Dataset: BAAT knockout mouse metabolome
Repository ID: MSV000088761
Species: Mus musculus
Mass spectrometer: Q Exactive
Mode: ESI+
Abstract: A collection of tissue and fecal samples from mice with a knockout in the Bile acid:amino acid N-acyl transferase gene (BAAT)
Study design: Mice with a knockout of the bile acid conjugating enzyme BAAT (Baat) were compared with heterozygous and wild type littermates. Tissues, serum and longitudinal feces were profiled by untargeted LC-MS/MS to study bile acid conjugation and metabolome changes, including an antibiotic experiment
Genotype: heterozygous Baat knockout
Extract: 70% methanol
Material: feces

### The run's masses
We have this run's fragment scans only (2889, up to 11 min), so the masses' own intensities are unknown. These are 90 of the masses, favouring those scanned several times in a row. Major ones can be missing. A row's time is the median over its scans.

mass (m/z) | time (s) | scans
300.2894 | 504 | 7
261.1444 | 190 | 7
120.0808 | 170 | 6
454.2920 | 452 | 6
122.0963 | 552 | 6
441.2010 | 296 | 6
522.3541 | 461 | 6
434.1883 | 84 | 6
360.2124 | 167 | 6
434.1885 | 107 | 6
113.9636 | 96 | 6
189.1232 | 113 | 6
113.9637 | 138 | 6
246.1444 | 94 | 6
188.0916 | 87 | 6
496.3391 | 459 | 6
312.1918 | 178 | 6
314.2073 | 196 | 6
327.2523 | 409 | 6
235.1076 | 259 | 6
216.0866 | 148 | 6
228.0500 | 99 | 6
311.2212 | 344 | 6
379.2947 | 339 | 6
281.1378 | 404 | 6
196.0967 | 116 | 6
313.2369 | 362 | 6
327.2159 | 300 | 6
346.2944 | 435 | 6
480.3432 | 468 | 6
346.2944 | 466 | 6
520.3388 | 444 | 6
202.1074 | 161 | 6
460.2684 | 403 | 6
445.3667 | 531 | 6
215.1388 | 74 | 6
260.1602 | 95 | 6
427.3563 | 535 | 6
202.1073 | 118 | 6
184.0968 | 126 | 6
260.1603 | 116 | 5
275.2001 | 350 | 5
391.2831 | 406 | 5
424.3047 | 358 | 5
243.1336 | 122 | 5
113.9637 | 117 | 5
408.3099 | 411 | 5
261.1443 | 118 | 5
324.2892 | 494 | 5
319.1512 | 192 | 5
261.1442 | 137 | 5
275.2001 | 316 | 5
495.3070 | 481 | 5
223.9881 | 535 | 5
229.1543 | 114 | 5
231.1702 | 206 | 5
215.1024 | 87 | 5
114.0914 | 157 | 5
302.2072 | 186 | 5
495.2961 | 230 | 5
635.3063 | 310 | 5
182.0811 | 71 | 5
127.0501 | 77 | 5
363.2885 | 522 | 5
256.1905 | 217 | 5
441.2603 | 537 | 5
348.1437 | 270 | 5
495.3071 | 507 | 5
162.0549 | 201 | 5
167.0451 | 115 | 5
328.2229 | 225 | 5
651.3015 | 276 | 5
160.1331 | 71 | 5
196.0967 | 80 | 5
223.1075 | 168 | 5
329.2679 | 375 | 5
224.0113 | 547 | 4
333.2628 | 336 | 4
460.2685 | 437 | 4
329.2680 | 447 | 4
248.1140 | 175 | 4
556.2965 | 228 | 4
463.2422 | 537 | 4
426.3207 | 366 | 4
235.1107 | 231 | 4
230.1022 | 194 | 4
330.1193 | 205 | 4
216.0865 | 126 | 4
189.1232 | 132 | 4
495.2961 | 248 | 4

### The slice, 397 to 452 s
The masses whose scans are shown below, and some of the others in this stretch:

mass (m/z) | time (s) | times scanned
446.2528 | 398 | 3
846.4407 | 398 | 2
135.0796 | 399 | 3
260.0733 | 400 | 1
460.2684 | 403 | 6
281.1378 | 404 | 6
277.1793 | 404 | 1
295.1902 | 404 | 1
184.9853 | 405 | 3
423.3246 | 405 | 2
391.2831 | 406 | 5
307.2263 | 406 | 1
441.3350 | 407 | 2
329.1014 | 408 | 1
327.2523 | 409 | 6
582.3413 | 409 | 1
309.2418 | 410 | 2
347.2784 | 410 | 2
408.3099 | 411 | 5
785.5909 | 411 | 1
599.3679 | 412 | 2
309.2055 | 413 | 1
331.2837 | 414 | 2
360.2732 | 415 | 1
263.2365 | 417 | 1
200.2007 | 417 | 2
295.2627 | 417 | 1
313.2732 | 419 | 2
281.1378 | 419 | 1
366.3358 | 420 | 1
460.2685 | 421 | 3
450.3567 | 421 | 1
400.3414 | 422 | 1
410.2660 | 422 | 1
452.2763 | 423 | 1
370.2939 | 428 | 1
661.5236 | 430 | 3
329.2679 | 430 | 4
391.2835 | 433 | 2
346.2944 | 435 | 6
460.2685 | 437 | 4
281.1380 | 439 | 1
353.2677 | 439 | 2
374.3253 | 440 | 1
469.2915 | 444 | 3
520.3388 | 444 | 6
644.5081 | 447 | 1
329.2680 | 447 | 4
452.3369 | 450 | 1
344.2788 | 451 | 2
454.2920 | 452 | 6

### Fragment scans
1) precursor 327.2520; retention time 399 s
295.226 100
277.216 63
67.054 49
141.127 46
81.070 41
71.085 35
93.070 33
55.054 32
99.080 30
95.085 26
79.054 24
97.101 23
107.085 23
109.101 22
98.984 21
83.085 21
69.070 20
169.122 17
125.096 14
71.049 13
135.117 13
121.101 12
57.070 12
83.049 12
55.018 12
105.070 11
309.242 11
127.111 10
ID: Ion C19H35O4+, likely [M+H]+ of C19H34O4; structure open. Class: Fatty Acyls.
Peaks:
55.018 = C3H3O+
55.054 = C4H7+
57.070 = C4H9+
67.054 = C5H7+
69.070 = C5H9+
71.049 = C4H7O+
71.085 = C5H11+
79.054 = C6H7+
81.070 = C6H9+
83.049 = C5H7O+
83.085 = C6H11+
93.070 = C7H9+
95.085 = C7H11+
97.101 = C7H13+
99.080 = C6H11O+
105.070 = C8H9+
107.085 = C8H11+
109.101 = C8H13+
121.101 = C9H13+
125.096 = C8H13O+
127.111 = C8H15O+
135.117 = C10H15+
141.127 = C9H17O+
169.122 = C10H17O2+
277.216 = C18H29O2+
295.226 = C18H31O3+
309.242 = C19H33O3+
Possible structures for C19H34O4 [M+H]+ (probability):
CCCCCC(=O)CCCC(=O)CCCCCCCC(=O)OC (in silico) (12%)
not listed (88%)

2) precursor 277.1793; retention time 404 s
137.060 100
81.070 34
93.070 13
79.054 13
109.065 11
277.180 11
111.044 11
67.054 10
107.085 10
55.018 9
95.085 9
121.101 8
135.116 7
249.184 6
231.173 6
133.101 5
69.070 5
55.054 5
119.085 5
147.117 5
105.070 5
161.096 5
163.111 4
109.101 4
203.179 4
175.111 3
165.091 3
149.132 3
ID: The ion is C17H25O3+.
Peaks:
55.018 = C3H3O+
55.054 = C4H7+
67.054 = C5H7+
69.070 = C5H9+
79.054 = C6H7+
81.070 = C6H9+
93.070 = C7H9+
95.085 = C7H11+
105.070 = C8H9+
107.085 = C8H11+
109.065 = C7H9O+
111.044 = C6H7O2+
119.085 = C9H11+
121.101 = C9H13+
133.101 = C10H13+
135.116 = C10H15+
137.060 = C8H9O2+
147.117 = C11H15+
161.096 = C11H13O+
163.111 = C11H15O+
231.173 = C16H23O+
249.184 = C16H25O2+
277.180 = precursor

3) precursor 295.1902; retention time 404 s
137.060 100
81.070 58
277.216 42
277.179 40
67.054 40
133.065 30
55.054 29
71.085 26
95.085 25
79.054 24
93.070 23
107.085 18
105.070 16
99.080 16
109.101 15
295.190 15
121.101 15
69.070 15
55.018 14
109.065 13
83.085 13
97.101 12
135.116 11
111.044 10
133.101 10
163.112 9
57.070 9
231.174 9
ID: The ion is C17H27O4+.
Peaks:
55.018 = C3H3O+
55.054 = C4H7+
57.070 = C4H9+
67.054 = C5H7+
69.070 = C5H9+
71.085 = C5H11+
79.054 = C6H7+
81.070 = C6H9+
83.085 = C6H11+
93.070 = C7H9+
95.085 = C7H11+
97.101 = C7H13+
99.080 = C6H11O+
105.070 = C8H9+
107.085 = C8H11+
109.065 = C7H9O+
109.101 = C8H13+
111.044 = C6H7O2+
121.101 = C9H13+
133.065 = C9H9O+
133.101 = C10H13+
135.116 = C10H15+
137.060 = C8H9O2+
163.112 = C11H15O+
231.174 = C16H23O+
277.179 = C17H25O3+
295.190 = precursor

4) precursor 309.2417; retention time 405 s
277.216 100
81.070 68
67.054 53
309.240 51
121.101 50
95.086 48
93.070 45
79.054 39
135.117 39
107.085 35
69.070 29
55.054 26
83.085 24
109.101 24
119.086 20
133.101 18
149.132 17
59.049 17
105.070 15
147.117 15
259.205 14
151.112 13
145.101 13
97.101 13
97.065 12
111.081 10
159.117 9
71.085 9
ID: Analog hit: FA 18:3;O | [M+H]+ | delta +14.0157 | +CH2. 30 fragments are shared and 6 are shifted. Formula C19H32O3, [M+H]+. Likely change: one more CH2 (methylated form or homolog). The scaffold is a hypothesis.
Peaks:
55.054 = C4H7+
67.054 = C5H7+
69.070 = C5H9+
71.085 = C5H11+
79.054 = C6H7+
81.070 = C6H9+
83.085 = C6H11+
93.070 = C7H9+
95.086 = C7H11+
97.065 = C6H9O+
97.101 = C7H13+
105.070 = C8H9+
107.085 = C8H11+
109.101 = C8H13+
111.081 = C7H11O+
119.086 = C9H11+
121.101 = C9H13+
133.101 = C10H13+
135.117 = C10H15+
145.101 = C11H13+
147.117 = C11H15+
149.132 = C11H17+
151.112 = C10H15O+
159.117 = C12H15+
277.216 = C18H29O2+
309.240 = precursor

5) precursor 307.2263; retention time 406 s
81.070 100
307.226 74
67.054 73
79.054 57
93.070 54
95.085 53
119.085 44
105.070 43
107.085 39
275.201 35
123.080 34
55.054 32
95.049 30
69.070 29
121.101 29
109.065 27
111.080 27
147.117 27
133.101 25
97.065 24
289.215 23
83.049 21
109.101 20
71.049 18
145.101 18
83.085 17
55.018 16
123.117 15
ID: Ion C19H31O3+, likely [M+H]+ of C19H30O3; structure open.
Peaks:
55.018 = C3H3O+
55.054 = C4H7+
67.054 = C5H7+
69.070 = C5H9+
71.049 = C4H7O+
79.054 = C6H7+
81.070 = C6H9+
83.049 = C5H7O+
83.085 = C6H11+
93.070 = C7H9+
95.049 = C6H7O+
95.085 = C7H11+
97.065 = C6H9O+
105.070 = C8H9+
107.085 = C8H11+
109.065 = C7H9O+
109.101 = C8H13+
111.080 = C7H11O+
119.085 = C9H11+
121.101 = C9H13+
123.080 = C8H11O+
123.117 = C9H15+
133.101 = C10H13+
145.101 = C11H13+
147.117 = C11H15+
275.201 = C18H27O2+
289.215 = C19H29O2+
307.226 = precursor

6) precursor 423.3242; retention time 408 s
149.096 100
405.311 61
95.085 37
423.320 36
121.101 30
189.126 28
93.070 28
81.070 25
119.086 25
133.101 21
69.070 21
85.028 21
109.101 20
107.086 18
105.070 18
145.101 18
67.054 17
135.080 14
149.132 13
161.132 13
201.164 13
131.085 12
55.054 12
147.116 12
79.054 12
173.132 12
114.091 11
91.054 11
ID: The ion is C29H43O2+. Class: Prenol lipids.
Peaks:
55.054 = C4H7+
67.054 = C5H7+
69.070 = C5H9+
79.054 = C6H7+
81.070 = C6H9+
85.028 = C4H5O2+
91.054 = C7H7+
93.070 = C7H9+
95.085 = C7H11+
105.070 = C8H9+
107.086 = C8H11+
109.101 = C8H13+
119.086 = C9H11+
121.101 = C9H13+
131.085 = C10H11+
133.101 = C10H13+
135.080 = C9H11O+
145.101 = C11H13+
147.116 = C11H15+
149.096 = C10H13O+
149.132 = C11H17+
161.132 = C12H17+
173.132 = C13H17+
189.126 = C13H17O+
201.164 = C15H21+
423.320 = precursor

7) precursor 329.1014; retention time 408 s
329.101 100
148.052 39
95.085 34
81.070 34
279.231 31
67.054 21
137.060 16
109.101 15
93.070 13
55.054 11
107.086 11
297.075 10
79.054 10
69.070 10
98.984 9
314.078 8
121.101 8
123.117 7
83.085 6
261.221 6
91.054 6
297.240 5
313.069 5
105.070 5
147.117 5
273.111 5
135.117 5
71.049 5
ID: Ion C18H17O6+, likely [M+H]+ of C18H16O6; structure open. Class: Aurone flavonoids.
Peaks:
55.054 = C4H7+
67.054 = C5H7+
69.070 = C5H9+
71.049 = C4H7O+
79.054 = C6H7+
81.070 = C6H9+
83.085 = C6H11+
91.054 = C7H7+
93.070 = C7H9+
95.085 = C7H11+
105.070 = C8H9+
107.086 = C8H11+
137.060 = C8H9O2+
148.052 = C9H8O2+•
273.111 = C16H17O4+
297.075 = C17H13O5+
313.069 = C17H13O6+
314.078 = C17H14O6+•
329.101 = precursor
Possible structures for C18H16O6 [M+H]+ (probability):
COc1ccc(C=C2Oc3cc(OC)cc(O)c3C2=O)c(OC)c1 (in silico) (8%)
COc1ccc(-c2coc3cc(OC)cc(O)c3c2=O)c(OC)c1 (4%)
not listed (88%)

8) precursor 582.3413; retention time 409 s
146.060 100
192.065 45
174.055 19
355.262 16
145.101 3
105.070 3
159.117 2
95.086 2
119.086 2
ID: Ion C34H48NO7+, likely [M+H]+ of C34H47NO7; structure open. Class: Steroids and steroid derivatives.
Peaks:
146.060 = C9H8NO+
174.055 = C10H8NO2+
192.065 = C10H10NO3+
355.262 = C24H35O2+
Possible structures for C34H47NO7 [M+H]+ (probability):
CC(CCC(=O)O)C1CCC2C3C(O)CC4CC(OC(=O)CC5C(=O)Nc6ccccc65)CCC4(C)C3CC(O)C12C (in silico) (17%)
not listed (83%)

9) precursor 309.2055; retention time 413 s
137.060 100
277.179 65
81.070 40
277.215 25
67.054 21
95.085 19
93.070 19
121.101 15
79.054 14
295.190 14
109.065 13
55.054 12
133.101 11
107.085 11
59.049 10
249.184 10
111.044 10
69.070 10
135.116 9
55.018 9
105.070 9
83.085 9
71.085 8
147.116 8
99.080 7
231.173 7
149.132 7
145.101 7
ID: The ion is C18H29O4+.
Peaks:
55.018 = C3H3O+
55.054 = C4H7+
59.049 = C3H7O+
67.054 = C5H7+
69.070 = C5H9+
71.085 = C5H11+
79.054 = C6H7+
81.070 = C6H9+
83.085 = C6H11+
93.070 = C7H9+
95.085 = C7H11+
99.080 = C6H11O+
105.070 = C8H9+
107.085 = C8H11+
109.065 = C7H9O+
111.044 = C6H7O2+
121.101 = C9H13+
133.101 = C10H13+
135.116 = C10H15+
137.060 = C8H9O2+
145.101 = C11H13+
147.116 = C11H15+
149.132 = C11H17+
249.184 = C16H25O2+
277.179 = C17H25O3+
295.190 = C17H27O4+

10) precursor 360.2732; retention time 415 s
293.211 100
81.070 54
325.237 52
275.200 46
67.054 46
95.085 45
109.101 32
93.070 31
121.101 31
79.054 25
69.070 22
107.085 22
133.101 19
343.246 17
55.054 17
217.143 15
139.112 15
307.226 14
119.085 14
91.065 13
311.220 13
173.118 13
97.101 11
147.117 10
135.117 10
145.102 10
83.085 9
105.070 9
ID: The ion is C19H38NO5+.
Peaks:
55.054 = C4H7+
67.054 = C5H7+
69.070 = C5H9+
79.054 = C6H7+
81.070 = C6H9+
83.085 = C6H11+
93.070 = C7H9+
95.085 = C7H11+
97.101 = C7H13+
105.070 = C8H9+
107.085 = C8H11+
109.101 = C8H13+
119.085 = C9H11+
121.101 = C9H13+
133.101 = C10H13+
135.117 = C10H15+
139.112 = C9H15O+
145.102 = C11H13+
147.117 = C11H15+
173.118 = C9H17O3+
217.143 = C11H21O4+
275.200 = C18H27O2+
293.211 = C18H29O3+
307.226 = C19H31O3+
311.220 = C18H31O4+
325.237 = C19H33O4+
343.246 = C19H35O5+

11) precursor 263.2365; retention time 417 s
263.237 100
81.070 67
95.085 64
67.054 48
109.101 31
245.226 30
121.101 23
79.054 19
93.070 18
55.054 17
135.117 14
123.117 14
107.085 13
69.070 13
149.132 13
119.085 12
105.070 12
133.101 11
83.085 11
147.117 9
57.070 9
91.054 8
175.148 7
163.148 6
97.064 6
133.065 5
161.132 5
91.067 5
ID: The ion is C18H31O+. Class: Fatty Acyls.
Peaks:
55.054 = C4H7+
57.070 = C4H9+
67.054 = C5H7+
69.070 = C5H9+
79.054 = C6H7+
81.070 = C6H9+
83.085 = C6H11+
91.054 = C7H7+
93.070 = C7H9+
95.085 = C7H11+
97.064 = C6H9O+
105.070 = C8H9+
107.085 = C8H11+
109.101 = C8H13+
119.085 = C9H11+
121.101 = C9H13+
123.117 = C9H15+
133.101 = C10H13+
135.117 = C10H15+
147.117 = C11H15+
149.132 = C11H17+
161.132 = C12H17+
163.148 = C12H19+
175.148 = C13H19+
245.226 = C18H29+
263.237 = precursor

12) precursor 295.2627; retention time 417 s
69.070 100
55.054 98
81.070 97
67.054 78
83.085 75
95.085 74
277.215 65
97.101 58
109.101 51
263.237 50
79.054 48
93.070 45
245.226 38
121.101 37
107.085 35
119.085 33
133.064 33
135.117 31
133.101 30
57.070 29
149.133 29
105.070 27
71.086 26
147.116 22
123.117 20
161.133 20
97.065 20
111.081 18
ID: The ion is C19H35O2+. Class: Fatty Acyls.
Peaks:
55.054 = C4H7+
57.070 = C4H9+
67.054 = C5H7+
69.070 = C5H9+
71.086 = C5H11+
79.054 = C6H7+
81.070 = C6H9+
83.085 = C6H11+
93.070 = C7H9+
95.085 = C7H11+
97.065 = C6H9O+
97.101 = C7H13+
105.070 = C8H9+
107.085 = C8H11+
109.101 = C8H13+
111.081 = C7H11O+
119.085 = C9H11+
121.101 = C9H13+
123.117 = C9H15+
133.101 = C10H13+
135.117 = C10H15+
147.116 = C11H15+
149.133 = C11H17+
161.133 = C12H17+
245.226 = C18H29+
263.237 = C18H31O+

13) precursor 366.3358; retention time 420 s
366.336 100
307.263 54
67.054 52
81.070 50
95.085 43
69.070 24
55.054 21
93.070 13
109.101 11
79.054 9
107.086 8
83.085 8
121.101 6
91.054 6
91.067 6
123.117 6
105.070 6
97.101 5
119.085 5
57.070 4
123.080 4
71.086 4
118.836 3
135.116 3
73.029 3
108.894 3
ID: The ion is C23H44NO2+.
Peaks:
55.054 = C4H7+
57.070 = C4H9+
67.054 = C5H7+
69.070 = C5H9+
71.086 = C5H11+
73.029 = C3H5O2+
79.054 = C6H7+
81.070 = C6H9+
83.085 = C6H11+
91.054 = C7H7+
93.070 = C7H9+
95.085 = C7H11+
97.101 = C7H13+
105.070 = C8H9+
107.086 = C8H11+
109.101 = C8H13+
119.085 = C9H11+
121.101 = C9H13+
123.080 = C8H11O+
123.117 = C9H15+
135.116 = C10H15+
307.263 = C20H35O2+
366.336 = precursor

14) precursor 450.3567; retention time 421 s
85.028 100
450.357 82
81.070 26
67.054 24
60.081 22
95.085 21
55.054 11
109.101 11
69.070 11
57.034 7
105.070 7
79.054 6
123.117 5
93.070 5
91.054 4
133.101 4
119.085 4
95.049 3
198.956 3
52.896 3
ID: The ion is C27H48NO4+. Class: Fatty Acyls.
Peaks:
55.054 = C4H7+
57.034 = C3H5O+
60.081 = C3H10N+
67.054 = C5H7+
69.070 = C5H9+
79.054 = C6H7+
81.070 = C6H9+
85.028 = C4H5O2+
91.054 = C7H7+
93.070 = C7H9+
95.085 = C7H11+
105.070 = C8H9+
109.101 = C8H13+
123.117 = C9H15+
450.357 = precursor

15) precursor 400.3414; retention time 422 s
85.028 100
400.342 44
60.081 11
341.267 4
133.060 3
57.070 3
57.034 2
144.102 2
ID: The ion is C23H46NO4+. Class: Fatty Acyls.
Peaks:
60.081 = C3H10N+
85.028 = C4H5O2+
400.342 = precursor

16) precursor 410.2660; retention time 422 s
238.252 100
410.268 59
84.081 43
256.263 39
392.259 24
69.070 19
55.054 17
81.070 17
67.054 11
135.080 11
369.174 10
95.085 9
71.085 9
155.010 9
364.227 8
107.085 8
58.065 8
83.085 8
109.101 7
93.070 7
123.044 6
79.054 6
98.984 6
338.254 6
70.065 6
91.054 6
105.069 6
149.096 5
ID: Tentative composition C19H41NO6P+. Class: Glycerophospholipids.
Peaks:
55.054 = C4H7+
58.065 = C3H8N+
67.054 = C5H7+
69.070 = C5H9+
70.065 = C4H8N+
71.085 = C5H11+
79.054 = C6H7+
81.070 = C6H9+
83.085 = C6H11+
84.081 = C5H10N+
91.054 = C7H7+
93.070 = C7H9+
95.085 = C7H11+
98.984 = H4O4P+
105.069 = C8H9+
107.085 = C8H11+
109.101 = C8H13+
123.044 = C7H7O2+
135.080 = C9H11O+
149.096 = C10H13O+
155.010 = C3H8O5P+
238.252 = C16H32N+
256.263 = C16H34NO+
410.268 = precursor

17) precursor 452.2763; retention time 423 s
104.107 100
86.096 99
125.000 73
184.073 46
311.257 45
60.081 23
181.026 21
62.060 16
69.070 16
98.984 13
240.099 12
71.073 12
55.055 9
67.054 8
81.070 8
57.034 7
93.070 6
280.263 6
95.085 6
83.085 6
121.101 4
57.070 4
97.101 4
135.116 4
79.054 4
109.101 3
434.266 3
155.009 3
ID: The ion is C21H43NO7P+. Class: Glycerophospholipids.
Peaks:
55.055 = C4H7+
57.034 = C3H5O+
57.070 = C4H9+
60.081 = C3H10N+
62.060 = C2H8NO+
67.054 = C5H7+
69.070 = C5H9+
81.070 = C6H9+
83.085 = C6H11+
86.096 = C5H12N+
93.070 = C7H9+
95.085 = C7H11+
97.101 = C7H13+
98.984 = H4O4P+
104.107 = C5H14NO+
121.101 = C9H13+
125.000 = C2H6O4P+
181.026 = C5H10O5P+
184.073 = C5H15NO4P+
240.099 = C8H19NO5P+
280.263 = C18H34NO+
311.257 = C19H35O3+

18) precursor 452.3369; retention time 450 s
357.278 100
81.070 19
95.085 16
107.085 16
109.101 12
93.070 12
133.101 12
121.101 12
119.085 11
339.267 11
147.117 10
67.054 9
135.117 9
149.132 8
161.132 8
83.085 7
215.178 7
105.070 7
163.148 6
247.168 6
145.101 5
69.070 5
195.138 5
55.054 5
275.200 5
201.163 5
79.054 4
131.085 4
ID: The ion is C26H46NO5+. Class: Steroids and steroid derivatives.
Peaks:
55.054 = C4H7+
67.054 = C5H7+
69.070 = C5H9+
79.054 = C6H7+
81.070 = C6H9+
83.085 = C6H11+
93.070 = C7H9+
95.085 = C7H11+
105.070 = C8H9+
107.085 = C8H11+
109.101 = C8H13+
119.085 = C9H11+
121.101 = C9H13+
131.085 = C10H11+
133.101 = C10H13+
135.117 = C10H15+
145.101 = C11H13+
147.117 = C11H15+
149.132 = C11H17+
161.132 = C12H17+
163.148 = C12H19+
195.138 = C12H19O2+
201.163 = C15H21+
215.178 = C16H23+
247.168 = C16H23O2+
275.200 = C18H27O2+
339.267 = C24H35O+
357.278 = C24H37O2+

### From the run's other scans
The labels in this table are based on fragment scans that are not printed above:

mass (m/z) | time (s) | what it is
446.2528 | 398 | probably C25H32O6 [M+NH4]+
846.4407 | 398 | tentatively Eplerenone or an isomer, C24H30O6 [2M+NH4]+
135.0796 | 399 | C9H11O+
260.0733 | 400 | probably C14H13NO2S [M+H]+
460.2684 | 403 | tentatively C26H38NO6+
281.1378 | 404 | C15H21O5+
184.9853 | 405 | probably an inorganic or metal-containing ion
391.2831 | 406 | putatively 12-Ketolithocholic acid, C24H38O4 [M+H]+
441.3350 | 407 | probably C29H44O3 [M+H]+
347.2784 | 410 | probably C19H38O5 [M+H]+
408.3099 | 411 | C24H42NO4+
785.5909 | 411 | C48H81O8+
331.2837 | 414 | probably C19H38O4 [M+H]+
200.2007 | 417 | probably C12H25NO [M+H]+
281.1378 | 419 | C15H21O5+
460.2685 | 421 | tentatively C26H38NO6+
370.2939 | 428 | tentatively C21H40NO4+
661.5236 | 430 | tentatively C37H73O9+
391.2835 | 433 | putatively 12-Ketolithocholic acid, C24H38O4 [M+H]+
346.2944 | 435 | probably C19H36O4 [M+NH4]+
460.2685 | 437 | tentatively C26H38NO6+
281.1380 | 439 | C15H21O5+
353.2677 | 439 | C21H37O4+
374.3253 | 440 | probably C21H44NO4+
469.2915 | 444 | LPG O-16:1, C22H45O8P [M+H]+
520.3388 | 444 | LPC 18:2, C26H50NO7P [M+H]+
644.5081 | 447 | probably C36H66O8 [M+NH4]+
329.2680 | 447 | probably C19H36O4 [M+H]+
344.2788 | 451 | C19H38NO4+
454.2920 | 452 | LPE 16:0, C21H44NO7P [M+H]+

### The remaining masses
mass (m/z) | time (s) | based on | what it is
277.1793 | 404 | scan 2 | C17H25O3+
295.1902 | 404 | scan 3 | C17H27O4+
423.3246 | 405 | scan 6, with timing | probably [M+H-H2O]+ of the molecule that gives 441.3350 (C29H44O3)
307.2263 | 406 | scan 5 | probably C19H30O3 [M+H]+
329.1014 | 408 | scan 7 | probably C18H16O6 [M+H]+
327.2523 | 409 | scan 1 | probably C19H34O4 [M+H]+
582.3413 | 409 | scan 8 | probably C34H47NO7 [M+H]+
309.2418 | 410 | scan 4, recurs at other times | probably C19H32O3 [M+H]+ (perhaps background, or a peak's tail)
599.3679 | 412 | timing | probably [M+NH4]+ of the molecule that gives 582.3413 (C34H47NO7)
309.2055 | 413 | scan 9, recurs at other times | C18H29O4+ (perhaps background, or a peak's tail)
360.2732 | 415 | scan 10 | C19H38NO5+
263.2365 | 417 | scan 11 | C18H31O+
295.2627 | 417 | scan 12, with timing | probably [M+H-2H2O]+ of the molecule that gives 331.2837 (C19H38O4)
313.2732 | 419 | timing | probably [M+H-H2O]+ of the molecule that gives 331.2837 (C19H38O4)
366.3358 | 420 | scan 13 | C23H44NO2+
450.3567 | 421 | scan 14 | C27H48NO4+
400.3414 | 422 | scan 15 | C23H46NO4+
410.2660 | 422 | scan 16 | tentatively C19H41NO6P+
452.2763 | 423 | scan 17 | C21H43NO7P+
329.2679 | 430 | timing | probably [M+H]+ of the molecule that gives 346.2944 (C19H36O4)
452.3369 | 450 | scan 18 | C26H46NO5+

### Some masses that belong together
- At 407 s, 2 masses probably come from one molecule, C29H44O3: 441.3350 [M+H]+ and 423.3246 [M+H-H2O]+.
- At 409 s, 2 masses probably come from one molecule, C34H47NO7: 582.3413 [M+H]+ and 599.3679 [M+NH4]+.
- At 414 s, 3 masses probably come from one molecule, C19H38O4: 331.2837 [M+H]+, 313.2732 [M+H-H2O]+ and 295.2627 [M+H-2H2O]+.
- At 435 s, 2 masses probably come from one molecule, C19H36O4: 346.2944 [M+NH4]+ and 329.2679 [M+H]+.